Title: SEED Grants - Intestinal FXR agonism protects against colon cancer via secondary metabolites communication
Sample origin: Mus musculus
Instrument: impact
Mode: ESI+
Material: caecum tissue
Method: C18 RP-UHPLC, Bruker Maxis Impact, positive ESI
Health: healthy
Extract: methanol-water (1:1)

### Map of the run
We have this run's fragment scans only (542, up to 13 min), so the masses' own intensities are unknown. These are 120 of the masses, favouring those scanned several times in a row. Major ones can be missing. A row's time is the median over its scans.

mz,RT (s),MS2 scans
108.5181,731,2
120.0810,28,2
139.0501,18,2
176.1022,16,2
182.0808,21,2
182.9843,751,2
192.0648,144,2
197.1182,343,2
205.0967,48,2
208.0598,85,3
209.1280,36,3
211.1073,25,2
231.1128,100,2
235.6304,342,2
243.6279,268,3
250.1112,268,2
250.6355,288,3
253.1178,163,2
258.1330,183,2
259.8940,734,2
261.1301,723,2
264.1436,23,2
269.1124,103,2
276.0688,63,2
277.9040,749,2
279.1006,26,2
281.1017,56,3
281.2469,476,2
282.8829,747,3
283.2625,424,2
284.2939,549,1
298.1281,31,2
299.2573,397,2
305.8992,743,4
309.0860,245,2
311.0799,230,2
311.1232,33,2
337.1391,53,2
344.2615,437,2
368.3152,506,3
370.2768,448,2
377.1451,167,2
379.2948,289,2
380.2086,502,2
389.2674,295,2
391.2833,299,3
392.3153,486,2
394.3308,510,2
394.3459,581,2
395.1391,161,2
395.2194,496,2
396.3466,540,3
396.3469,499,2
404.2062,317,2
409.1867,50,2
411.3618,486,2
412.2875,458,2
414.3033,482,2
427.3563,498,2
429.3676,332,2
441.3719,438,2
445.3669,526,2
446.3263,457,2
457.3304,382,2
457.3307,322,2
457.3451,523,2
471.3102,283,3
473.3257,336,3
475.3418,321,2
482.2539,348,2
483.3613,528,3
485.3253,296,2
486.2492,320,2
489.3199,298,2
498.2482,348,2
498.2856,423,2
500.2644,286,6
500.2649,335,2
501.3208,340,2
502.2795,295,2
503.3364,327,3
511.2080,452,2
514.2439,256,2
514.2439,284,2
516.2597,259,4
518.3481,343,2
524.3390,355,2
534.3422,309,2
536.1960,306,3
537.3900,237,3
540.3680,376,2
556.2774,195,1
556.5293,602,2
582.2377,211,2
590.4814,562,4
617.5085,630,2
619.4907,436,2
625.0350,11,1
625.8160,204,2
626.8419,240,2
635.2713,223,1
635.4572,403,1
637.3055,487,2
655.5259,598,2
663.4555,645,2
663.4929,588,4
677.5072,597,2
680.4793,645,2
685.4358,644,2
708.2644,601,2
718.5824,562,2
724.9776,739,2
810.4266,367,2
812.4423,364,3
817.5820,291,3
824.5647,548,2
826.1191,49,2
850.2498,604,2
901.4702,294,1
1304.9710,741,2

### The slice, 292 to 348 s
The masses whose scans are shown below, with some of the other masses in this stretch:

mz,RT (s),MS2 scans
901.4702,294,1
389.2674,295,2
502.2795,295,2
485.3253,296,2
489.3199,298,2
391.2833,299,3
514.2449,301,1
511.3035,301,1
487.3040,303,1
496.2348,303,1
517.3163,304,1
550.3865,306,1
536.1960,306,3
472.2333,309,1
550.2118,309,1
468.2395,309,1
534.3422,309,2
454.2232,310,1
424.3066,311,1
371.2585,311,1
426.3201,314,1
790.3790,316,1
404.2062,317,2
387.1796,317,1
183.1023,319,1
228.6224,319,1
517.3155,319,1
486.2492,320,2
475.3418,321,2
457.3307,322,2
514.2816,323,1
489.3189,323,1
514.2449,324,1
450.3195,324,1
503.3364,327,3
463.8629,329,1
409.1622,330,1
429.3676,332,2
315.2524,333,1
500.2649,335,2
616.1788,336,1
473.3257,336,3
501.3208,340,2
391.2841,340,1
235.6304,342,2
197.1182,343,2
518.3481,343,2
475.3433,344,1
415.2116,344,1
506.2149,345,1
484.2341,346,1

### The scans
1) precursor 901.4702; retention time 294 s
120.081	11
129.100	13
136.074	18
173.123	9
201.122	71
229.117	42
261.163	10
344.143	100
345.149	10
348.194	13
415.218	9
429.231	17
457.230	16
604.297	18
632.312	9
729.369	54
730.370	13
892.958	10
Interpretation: Fragments with one fitting formula: 120.081 C8H10N+.

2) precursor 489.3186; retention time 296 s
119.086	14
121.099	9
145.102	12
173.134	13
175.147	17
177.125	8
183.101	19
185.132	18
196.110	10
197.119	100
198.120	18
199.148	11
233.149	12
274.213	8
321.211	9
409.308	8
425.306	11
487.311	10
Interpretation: Ion formula C29H45O6+; adduct and structure open. A better scan would help confirm this.

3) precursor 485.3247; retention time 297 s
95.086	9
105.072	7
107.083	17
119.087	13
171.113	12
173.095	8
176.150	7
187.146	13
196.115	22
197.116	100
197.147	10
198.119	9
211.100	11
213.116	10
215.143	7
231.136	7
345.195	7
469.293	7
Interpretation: Ion formula C30H45O5+; adduct and structure open. A better scan would help confirm this.

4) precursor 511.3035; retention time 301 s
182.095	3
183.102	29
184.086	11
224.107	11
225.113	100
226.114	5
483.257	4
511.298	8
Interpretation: Best ion formula, uncertain: C29H44NaO6+. A better scan would help confirm this. Confidence 0.66.
Peak formulas, by exact mass:
m/z 511.298 C29H44NaO6+ precursor
m/z 225.113 C12H17O4+
m/z 184.086 C11H13NaO+•
m/z 183.102 C10H15O3+

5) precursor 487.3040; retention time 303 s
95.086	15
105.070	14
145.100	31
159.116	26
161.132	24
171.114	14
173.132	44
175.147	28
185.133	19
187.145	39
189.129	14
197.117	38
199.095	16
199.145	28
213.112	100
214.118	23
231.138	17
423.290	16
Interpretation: Best ion formula, uncertain: C29H43O6+. Confidence 0.80.
Peak formulas, by exact mass:
m/z 423.290 C28H39O3+ loss of CH2O2 + H2O
m/z 231.138 C15H19O2+
m/z 213.112 C11H17O4+
m/z 199.095 C10H15O4+
m/z 197.117 C11H17O3+
m/z 185.133 C14H17+
m/z 175.147 C13H19+
m/z 173.132 C13H17+
m/z 161.132 C12H17+
m/z 159.116 C12H15+
m/z 105.070 C8H9+
m/z 95.086 C7H11+

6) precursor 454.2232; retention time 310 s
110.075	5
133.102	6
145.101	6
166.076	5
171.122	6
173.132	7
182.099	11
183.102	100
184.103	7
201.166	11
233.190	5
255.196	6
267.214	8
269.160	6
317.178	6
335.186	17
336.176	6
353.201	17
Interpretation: Fragments with one fitting formula: 173.132 C13H17+, 145.101 C11H13+, 133.102 C10H13+.

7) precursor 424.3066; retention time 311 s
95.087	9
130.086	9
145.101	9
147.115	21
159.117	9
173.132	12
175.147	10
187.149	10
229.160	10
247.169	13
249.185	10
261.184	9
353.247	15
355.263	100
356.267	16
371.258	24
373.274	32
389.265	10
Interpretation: Best ion formula, uncertain: C24H42NO5+.

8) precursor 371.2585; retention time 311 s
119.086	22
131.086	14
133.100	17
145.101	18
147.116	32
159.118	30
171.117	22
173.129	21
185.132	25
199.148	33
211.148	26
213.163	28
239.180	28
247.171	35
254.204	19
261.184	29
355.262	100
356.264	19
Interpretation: Ion formula C24H35O3+; adduct and structure open. Confidence 1.00. Class: Steroids and steroid derivatives. May be an in-source fragment.
Peak formulas, by exact mass:
m/z 261.184 C17H25O2+
m/z 254.204 C19H26+•
m/z 239.180 C18H23+
m/z 213.163 C16H21+
m/z 211.148 C16H19+
m/z 199.148 C15H19+
m/z 185.132 C14H17+
m/z 171.117 C13H15+
m/z 147.116 C11H15+
m/z 145.101 C11H13+
m/z 131.086 C10H11+
m/z 119.086 C9H11+

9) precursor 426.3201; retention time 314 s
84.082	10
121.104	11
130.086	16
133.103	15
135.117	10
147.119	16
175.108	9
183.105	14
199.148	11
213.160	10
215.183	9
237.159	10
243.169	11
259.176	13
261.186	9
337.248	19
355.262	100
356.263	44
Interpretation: Likely cholic acid, CC(CCC(=O)O)C1CCC2C3C(O)CC4CC(O)CCC4(C)C3CC(O)C12C or a close isomer (C24H40O5, [M+NH4]+).

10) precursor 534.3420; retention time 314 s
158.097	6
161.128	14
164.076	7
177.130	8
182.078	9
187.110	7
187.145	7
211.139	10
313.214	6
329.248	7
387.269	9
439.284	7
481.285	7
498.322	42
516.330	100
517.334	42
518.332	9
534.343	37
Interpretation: Ion formula C30H48NO7+; adduct and structure open. Confidence 0.91.
Peak formulas, by exact mass:
m/z 534.343 C30H48NO7+ precursor
m/z 516.330 C30H46NO6+ loss of H2O
m/z 498.322 C30H44NO5+ loss of 2 H2O
m/z 439.284 C28H39O4+
m/z 387.269 C28H35O+
m/z 329.248 C22H33O2+

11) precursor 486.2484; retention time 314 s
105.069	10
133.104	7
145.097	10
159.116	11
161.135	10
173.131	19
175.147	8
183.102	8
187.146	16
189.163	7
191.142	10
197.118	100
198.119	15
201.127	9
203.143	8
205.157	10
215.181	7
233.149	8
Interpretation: Fragments with one fitting formula: 159.116 C12H15+, 145.097 C6H13N2O2+.

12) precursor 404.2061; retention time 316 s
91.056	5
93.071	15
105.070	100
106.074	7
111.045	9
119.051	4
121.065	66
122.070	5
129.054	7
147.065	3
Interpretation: Best ion formula, uncertain: C22H30NO6+. Another ion of the same compound would help confirm this. Confidence 0.89.
Peak formulas, by exact mass:
m/z 129.054 C6H9O3+
m/z 121.065 C8H9O+
m/z 105.070 C8H9+

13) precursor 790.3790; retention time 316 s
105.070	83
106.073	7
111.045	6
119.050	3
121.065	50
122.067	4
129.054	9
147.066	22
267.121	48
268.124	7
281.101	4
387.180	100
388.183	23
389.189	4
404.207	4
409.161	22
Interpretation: Best ion formula, uncertain: C44H56NO12+. Another ion of the same compound would help confirm this. Confidence 0.71.
Peak formulas, by exact mass:
m/z 387.180 C22H27O6+
m/z 267.121 C14H19O5+
m/z 129.054 C6H9O3+
m/z 121.065 C8H9O+
m/z 105.070 C8H9+

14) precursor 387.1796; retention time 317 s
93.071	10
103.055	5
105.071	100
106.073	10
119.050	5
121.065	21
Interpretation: C22H27O6+; most likely C22H26O6 as [M+H]+. No structure assigned. A better scan would help confirm this. Confidence 0.86.
Peak formulas, by exact mass:
m/z 121.065 C8H9O+
m/z 119.050 C8H7O+
m/z 105.071 C8H9+
m/z 103.055 C8H7+
Candidates for C22H26O6 [M+H]+, with the chance of each:
0.33 Cc1ccc(C2OC3COC(c4ccc(C)cc4)OC3C(C(O)CO)O2)cc1
0.10 Cc1ccc(C2OCC(C(O)C(O)C3COC(c4ccc(C)cc4)O3)O2)cc1
0.05 Cc1ccc(C2OC3COC(c4ccccc4C)OC3C(C(O)CO)O2)cc1
0.04 Cc1cccc(C2OC3COC(c4cccc(C)c4)OC3C(C(O)CO)O2)c1
0.03 Cc1ccccc1C1OC2COC(c3ccccc3C)OC2C(C(O)CO)O1
0.45 none of these

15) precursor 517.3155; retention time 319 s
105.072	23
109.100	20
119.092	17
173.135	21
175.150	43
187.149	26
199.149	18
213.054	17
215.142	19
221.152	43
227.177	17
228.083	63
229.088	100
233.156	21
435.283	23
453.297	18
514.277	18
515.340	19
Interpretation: Ion formula C30H45O7+; adduct and structure open. A better scan would help confirm this. Some main peaks are unassigned, so the spectrum may be mixed.

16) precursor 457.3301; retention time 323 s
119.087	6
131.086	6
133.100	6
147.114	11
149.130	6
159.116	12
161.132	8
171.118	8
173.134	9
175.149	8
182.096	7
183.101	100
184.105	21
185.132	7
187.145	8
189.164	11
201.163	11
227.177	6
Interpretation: C29H45O4+; most likely C29H44O4 as [M+H]+. No structure assigned. A better scan would help confirm this. Confidence 0.79.
Peak formulas, by exact mass:
m/z 201.163 C15H21+
m/z 189.164 C14H21+
m/z 185.132 C14H17+
m/z 183.101 C10H15O3+
m/z 175.149 C13H19+
m/z 161.132 C12H17+
m/z 159.116 C12H15+
m/z 133.100 C10H13+
m/z 131.086 C10H11+
Candidates for C29H44O4 [M+H]+, with the chance of each:
0.17 30-Norhederagenin, C=C1CCC2(C(=O)O)CCC3(C)C(=CCC4C5(C)CCC(O)C(C)(CO)C5CCC43C)C2C1
0.03 CC1CCCC2(C(=O)O)CCC3(C)C(=CCC4C5(C)CC(O)C(=O)C(C)(C)C5CCC43C)C12
0.80 none of these

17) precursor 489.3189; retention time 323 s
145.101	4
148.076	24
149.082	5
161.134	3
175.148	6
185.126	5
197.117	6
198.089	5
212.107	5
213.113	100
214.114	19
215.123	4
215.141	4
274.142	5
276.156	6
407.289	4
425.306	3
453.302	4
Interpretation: Best ion formula, uncertain: C29H45O6+. A better scan would help confirm this. Confidence 0.77.
Peak formulas, by exact mass:
m/z 213.113 C11H17O4+
m/z 197.117 C11H17O3+
m/z 175.148 C13H19+
m/z 145.101 C11H13+
Candidates for C29H44O6 [M+H]+, with the chance of each:
0.11 CC(=O)OC1CC(=O)OC(C)(C)C2CCC3(C)C(CCC4C(C5(C)CCC(=O)O5)CCC43C)C12C
0.89 none of these

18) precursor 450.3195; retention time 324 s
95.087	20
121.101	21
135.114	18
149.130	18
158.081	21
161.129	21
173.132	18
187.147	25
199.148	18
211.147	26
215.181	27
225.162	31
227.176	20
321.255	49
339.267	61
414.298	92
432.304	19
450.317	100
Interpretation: Neutral losses: 2 H2O to 414.298. Fragments with one fitting formula: 173.132 C13H17+, 158.081 C7H12NO3+, 121.101 C9H13+.

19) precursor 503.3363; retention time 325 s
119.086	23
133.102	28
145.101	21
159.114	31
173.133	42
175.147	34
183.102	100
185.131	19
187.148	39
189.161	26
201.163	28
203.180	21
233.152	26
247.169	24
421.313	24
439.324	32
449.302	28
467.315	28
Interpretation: Ion formula C30H47O6+; adduct and structure open. A better scan would help confirm this.

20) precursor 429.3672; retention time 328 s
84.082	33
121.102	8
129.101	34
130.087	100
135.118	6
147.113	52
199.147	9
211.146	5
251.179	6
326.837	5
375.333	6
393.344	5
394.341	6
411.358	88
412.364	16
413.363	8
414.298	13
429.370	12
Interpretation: Tentatively 6-amino-2-(12-hydroxyoctadecanoylamino)hexanoic acid, CCCCCCC(O)CCCCCCCCCCC(=O)NC(CCCCN)C(=O)O or a related isomer (C24H48N2O4, [M+H]+). Confidence 0.51. Class: Carboxylic acids and derivatives. A better scan would help confirm this.
Peak formulas, by exact mass:
m/z 429.370 C24H49N2O4+ precursor
m/z 411.358 C24H47N2O3+ loss of H2O
m/z 147.113 C6H15N2O2+
m/z 130.087 C6H12NO2+
m/z 121.102 C9H13+
Candidates for C24H48N2O4 [M+H]+, with the chance of each:
0.21 6-amino-2-(12-hydroxyoctadecanoylamino)hexanoic acid, CCCCCCC(O)CCCCCCCCCCC(=O)NC(CCCCN)C(=O)O
0.03 CCCCCCC(O)CCCCCCCCCCC(=O)NCCCCC(N)C(=O)O (in silico)
0.76 none of these

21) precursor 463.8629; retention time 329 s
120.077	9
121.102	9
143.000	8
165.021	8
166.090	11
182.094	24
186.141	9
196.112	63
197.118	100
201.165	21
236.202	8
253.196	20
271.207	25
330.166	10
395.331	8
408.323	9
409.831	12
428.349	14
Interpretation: Neutral losses: 3 H2O to 409.831. Fragments with one fitting formula: 121.102 C9H13+.

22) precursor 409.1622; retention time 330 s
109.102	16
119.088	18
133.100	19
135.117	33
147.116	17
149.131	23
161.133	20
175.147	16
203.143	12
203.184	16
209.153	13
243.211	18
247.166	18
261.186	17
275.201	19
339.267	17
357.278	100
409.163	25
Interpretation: Best ion formula, uncertain: C22H26NaO6+. A better scan would help confirm this.

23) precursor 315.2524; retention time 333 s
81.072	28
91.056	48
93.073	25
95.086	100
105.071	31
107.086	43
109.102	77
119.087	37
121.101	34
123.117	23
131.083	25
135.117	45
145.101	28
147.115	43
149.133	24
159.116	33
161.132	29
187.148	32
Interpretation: Ion formula C18H35O4+; adduct and structure open. Another ion of the same compound would help confirm this. Confidence 0.98.
Peak formulas, by exact mass:
m/z 161.132 C12H17+
m/z 159.116 C12H15+
m/z 149.133 C11H17+
m/z 145.101 C11H13+
m/z 135.117 C10H15+
m/z 123.117 C9H15+
m/z 121.101 C9H13+
m/z 109.102 C8H13+
m/z 107.086 C8H11+
m/z 95.086 C7H11+

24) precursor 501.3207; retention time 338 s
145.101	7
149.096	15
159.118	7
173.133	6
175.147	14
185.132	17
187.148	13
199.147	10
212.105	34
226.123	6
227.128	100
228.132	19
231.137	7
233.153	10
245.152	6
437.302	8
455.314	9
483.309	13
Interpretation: C30H45O6+; most likely C30H44O6 as [M+H]+. No structure assigned. Confidence 0.77.
Peak formulas, by exact mass:
m/z 483.309 C30H43O5+ loss of H2O
m/z 455.314 C29H43O4+ loss of CH2O2
m/z 245.152 C16H21O2+
m/z 233.153 C15H21O2+
m/z 231.137 C15H19O2+
m/z 227.128 C12H19O4+
m/z 187.148 C14H19+
m/z 185.132 C14H17+
m/z 175.147 C13H19+
m/z 173.133 C13H17+
m/z 149.096 C10H13O+
m/z 145.101 C11H13+

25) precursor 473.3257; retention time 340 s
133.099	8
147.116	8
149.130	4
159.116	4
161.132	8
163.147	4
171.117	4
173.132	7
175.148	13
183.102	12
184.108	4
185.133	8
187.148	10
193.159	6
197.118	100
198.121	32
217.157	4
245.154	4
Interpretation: Ion formula C29H45O5+; adduct and structure open. A better scan would help confirm this.

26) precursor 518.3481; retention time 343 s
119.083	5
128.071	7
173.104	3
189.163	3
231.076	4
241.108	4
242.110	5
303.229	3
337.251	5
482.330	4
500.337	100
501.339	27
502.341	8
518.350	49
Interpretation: Best ion formula, uncertain: C30H48NO6+. Confidence 0.51.
Peak formulas, by exact mass:
m/z 518.350 C30H48NO6+ precursor
m/z 500.337 C30H46NO5+ loss of H2O
m/z 337.251 C24H33O+
m/z 128.071 C6H10NO2+

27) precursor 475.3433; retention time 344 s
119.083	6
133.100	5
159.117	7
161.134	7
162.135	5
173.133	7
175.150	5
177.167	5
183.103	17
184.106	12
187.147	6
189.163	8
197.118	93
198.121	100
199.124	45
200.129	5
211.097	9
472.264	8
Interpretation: Ion formula C29H47O5+; adduct and structure open. A better scan would help confirm this. Some main peaks are unassigned, so the spectrum may be mixed.

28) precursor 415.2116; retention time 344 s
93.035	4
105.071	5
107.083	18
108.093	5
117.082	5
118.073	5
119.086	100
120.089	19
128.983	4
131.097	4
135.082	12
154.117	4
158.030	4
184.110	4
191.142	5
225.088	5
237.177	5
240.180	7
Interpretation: Best ion formula, uncertain: C24H31O6+. Confidence 0.89.
Peak formulas, by exact mass:
m/z 191.142 C13H19O+
m/z 119.086 C9H11+
m/z 105.071 C8H9+

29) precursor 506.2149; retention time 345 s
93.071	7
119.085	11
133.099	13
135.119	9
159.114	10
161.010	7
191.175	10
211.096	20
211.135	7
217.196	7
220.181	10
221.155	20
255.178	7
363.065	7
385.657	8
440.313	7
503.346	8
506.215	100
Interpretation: C28H29N5NaO3+; most likely C28H29N5O3 as [M+Na]+. No structure assigned. Another ion of the same compound would help confirm this. Confidence 0.74.
Peak formulas, by exact mass:
m/z 506.215 C28H29N5NaO3+ precursor
m/z 220.181 C13H22N3+
m/z 211.135 C15H17N+•
m/z 211.096 C10H12N4Na+
m/z 119.085 C9H11+
m/z 93.071 C7H9+

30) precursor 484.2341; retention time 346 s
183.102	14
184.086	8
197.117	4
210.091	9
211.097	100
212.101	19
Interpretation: Comes out with scan 29, and the two masses fit one molecule, C28H29N5O3, as [M+Na]+ there and [M+H]+ here. Tentatively CN(C(=O)Oc1cccc(-c2ccc(N3CCOCC3)cc2)c1)C1(c2ccnc(C#N)n2)CCCC1 or a related isomer (C28H29N5O3, [M+H]+). Confidence 0.51.
Peak formulas, by exact mass:
m/z 211.097 C12H11N4+
m/z 210.091 C14H12NO+
m/z 183.102 C10H15O3+

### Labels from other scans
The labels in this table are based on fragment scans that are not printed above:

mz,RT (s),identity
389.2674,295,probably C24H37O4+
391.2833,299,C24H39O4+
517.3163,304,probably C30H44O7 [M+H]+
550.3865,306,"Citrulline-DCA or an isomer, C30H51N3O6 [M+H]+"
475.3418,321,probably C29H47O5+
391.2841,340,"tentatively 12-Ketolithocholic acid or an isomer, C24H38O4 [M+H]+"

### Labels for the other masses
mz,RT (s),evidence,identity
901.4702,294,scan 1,unknown
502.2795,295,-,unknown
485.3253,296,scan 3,probably C30H45O5+
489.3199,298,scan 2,probably C29H45O6+
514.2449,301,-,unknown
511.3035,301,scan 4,tentatively C29H44NaO6+
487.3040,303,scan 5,tentatively C29H43O6+
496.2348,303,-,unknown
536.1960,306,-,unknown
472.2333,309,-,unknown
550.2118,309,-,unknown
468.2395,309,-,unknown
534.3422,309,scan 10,C30H48NO7+
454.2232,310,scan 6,unknown
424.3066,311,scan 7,tentatively C24H42NO5+
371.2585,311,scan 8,C24H35O3+
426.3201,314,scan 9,"likely cholic acid or an isomer, C24H40O5 [M+NH4]+"
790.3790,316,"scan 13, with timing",probably [2M+NH4]+ of the molecule that gives 387.1796 (C22H26O6)
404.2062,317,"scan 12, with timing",probably [M+NH4]+ of the molecule that gives 387.1796 (C22H26O6)
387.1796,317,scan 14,probably C22H26O6 [M+H]+
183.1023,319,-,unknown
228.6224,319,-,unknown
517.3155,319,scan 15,probably C30H45O7+ (the spectrum may be mixed)
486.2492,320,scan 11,unknown
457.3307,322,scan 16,probably C29H44O4 [M+H]+
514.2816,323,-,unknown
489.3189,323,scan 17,tentatively C29H45O6+
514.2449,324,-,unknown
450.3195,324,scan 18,unknown
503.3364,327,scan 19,probably C30H47O6+
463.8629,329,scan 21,unknown
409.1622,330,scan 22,tentatively C22H26NaO6+
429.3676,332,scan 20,"tentatively 6-amino-2-(12-hydroxyoctadecanoylamino)hexanoic acid or an isomer, C24H48N2O4 [M+H]+"
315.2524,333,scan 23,probably C18H35O4+
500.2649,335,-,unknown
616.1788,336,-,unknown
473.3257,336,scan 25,probably C29H45O5+
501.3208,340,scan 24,probably C30H44O6 [M+H]+
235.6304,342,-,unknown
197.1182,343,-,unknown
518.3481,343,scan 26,tentatively C30H48NO6+
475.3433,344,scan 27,probably C29H47O5+ (the spectrum may be mixed)
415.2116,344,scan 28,tentatively C24H31O6+
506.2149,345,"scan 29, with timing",probably [M+Na]+ of the molecule that gives 484.2341 (C28H29N5O3)
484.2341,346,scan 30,"tentatively CN(C(=O)Oc1cccc(-c2ccc(N3CCOCC3)cc2)c1)C1(c2ccnc(C#N)n2)CCCC1 or an isomer, C28H29N5O3 [M+H]+"

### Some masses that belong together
- At 317 s, 3 masses probably come from one molecule, C22H26O6: 387.1796 [M+H]+, 404.2062 [M+NH4]+ and 790.3790 [2M+NH4]+.
- At 346 s, 2 masses probably come from one molecule, tentatively CN(C(=O)Oc1cccc(-c2ccc(N3CCOCC3)cc2)c1)C1(c2ccnc(C#N)n2)CCCC1 or an isomer (C28H29N5O3): 484.2341 [M+H]+ and 506.2149 [M+Na]+.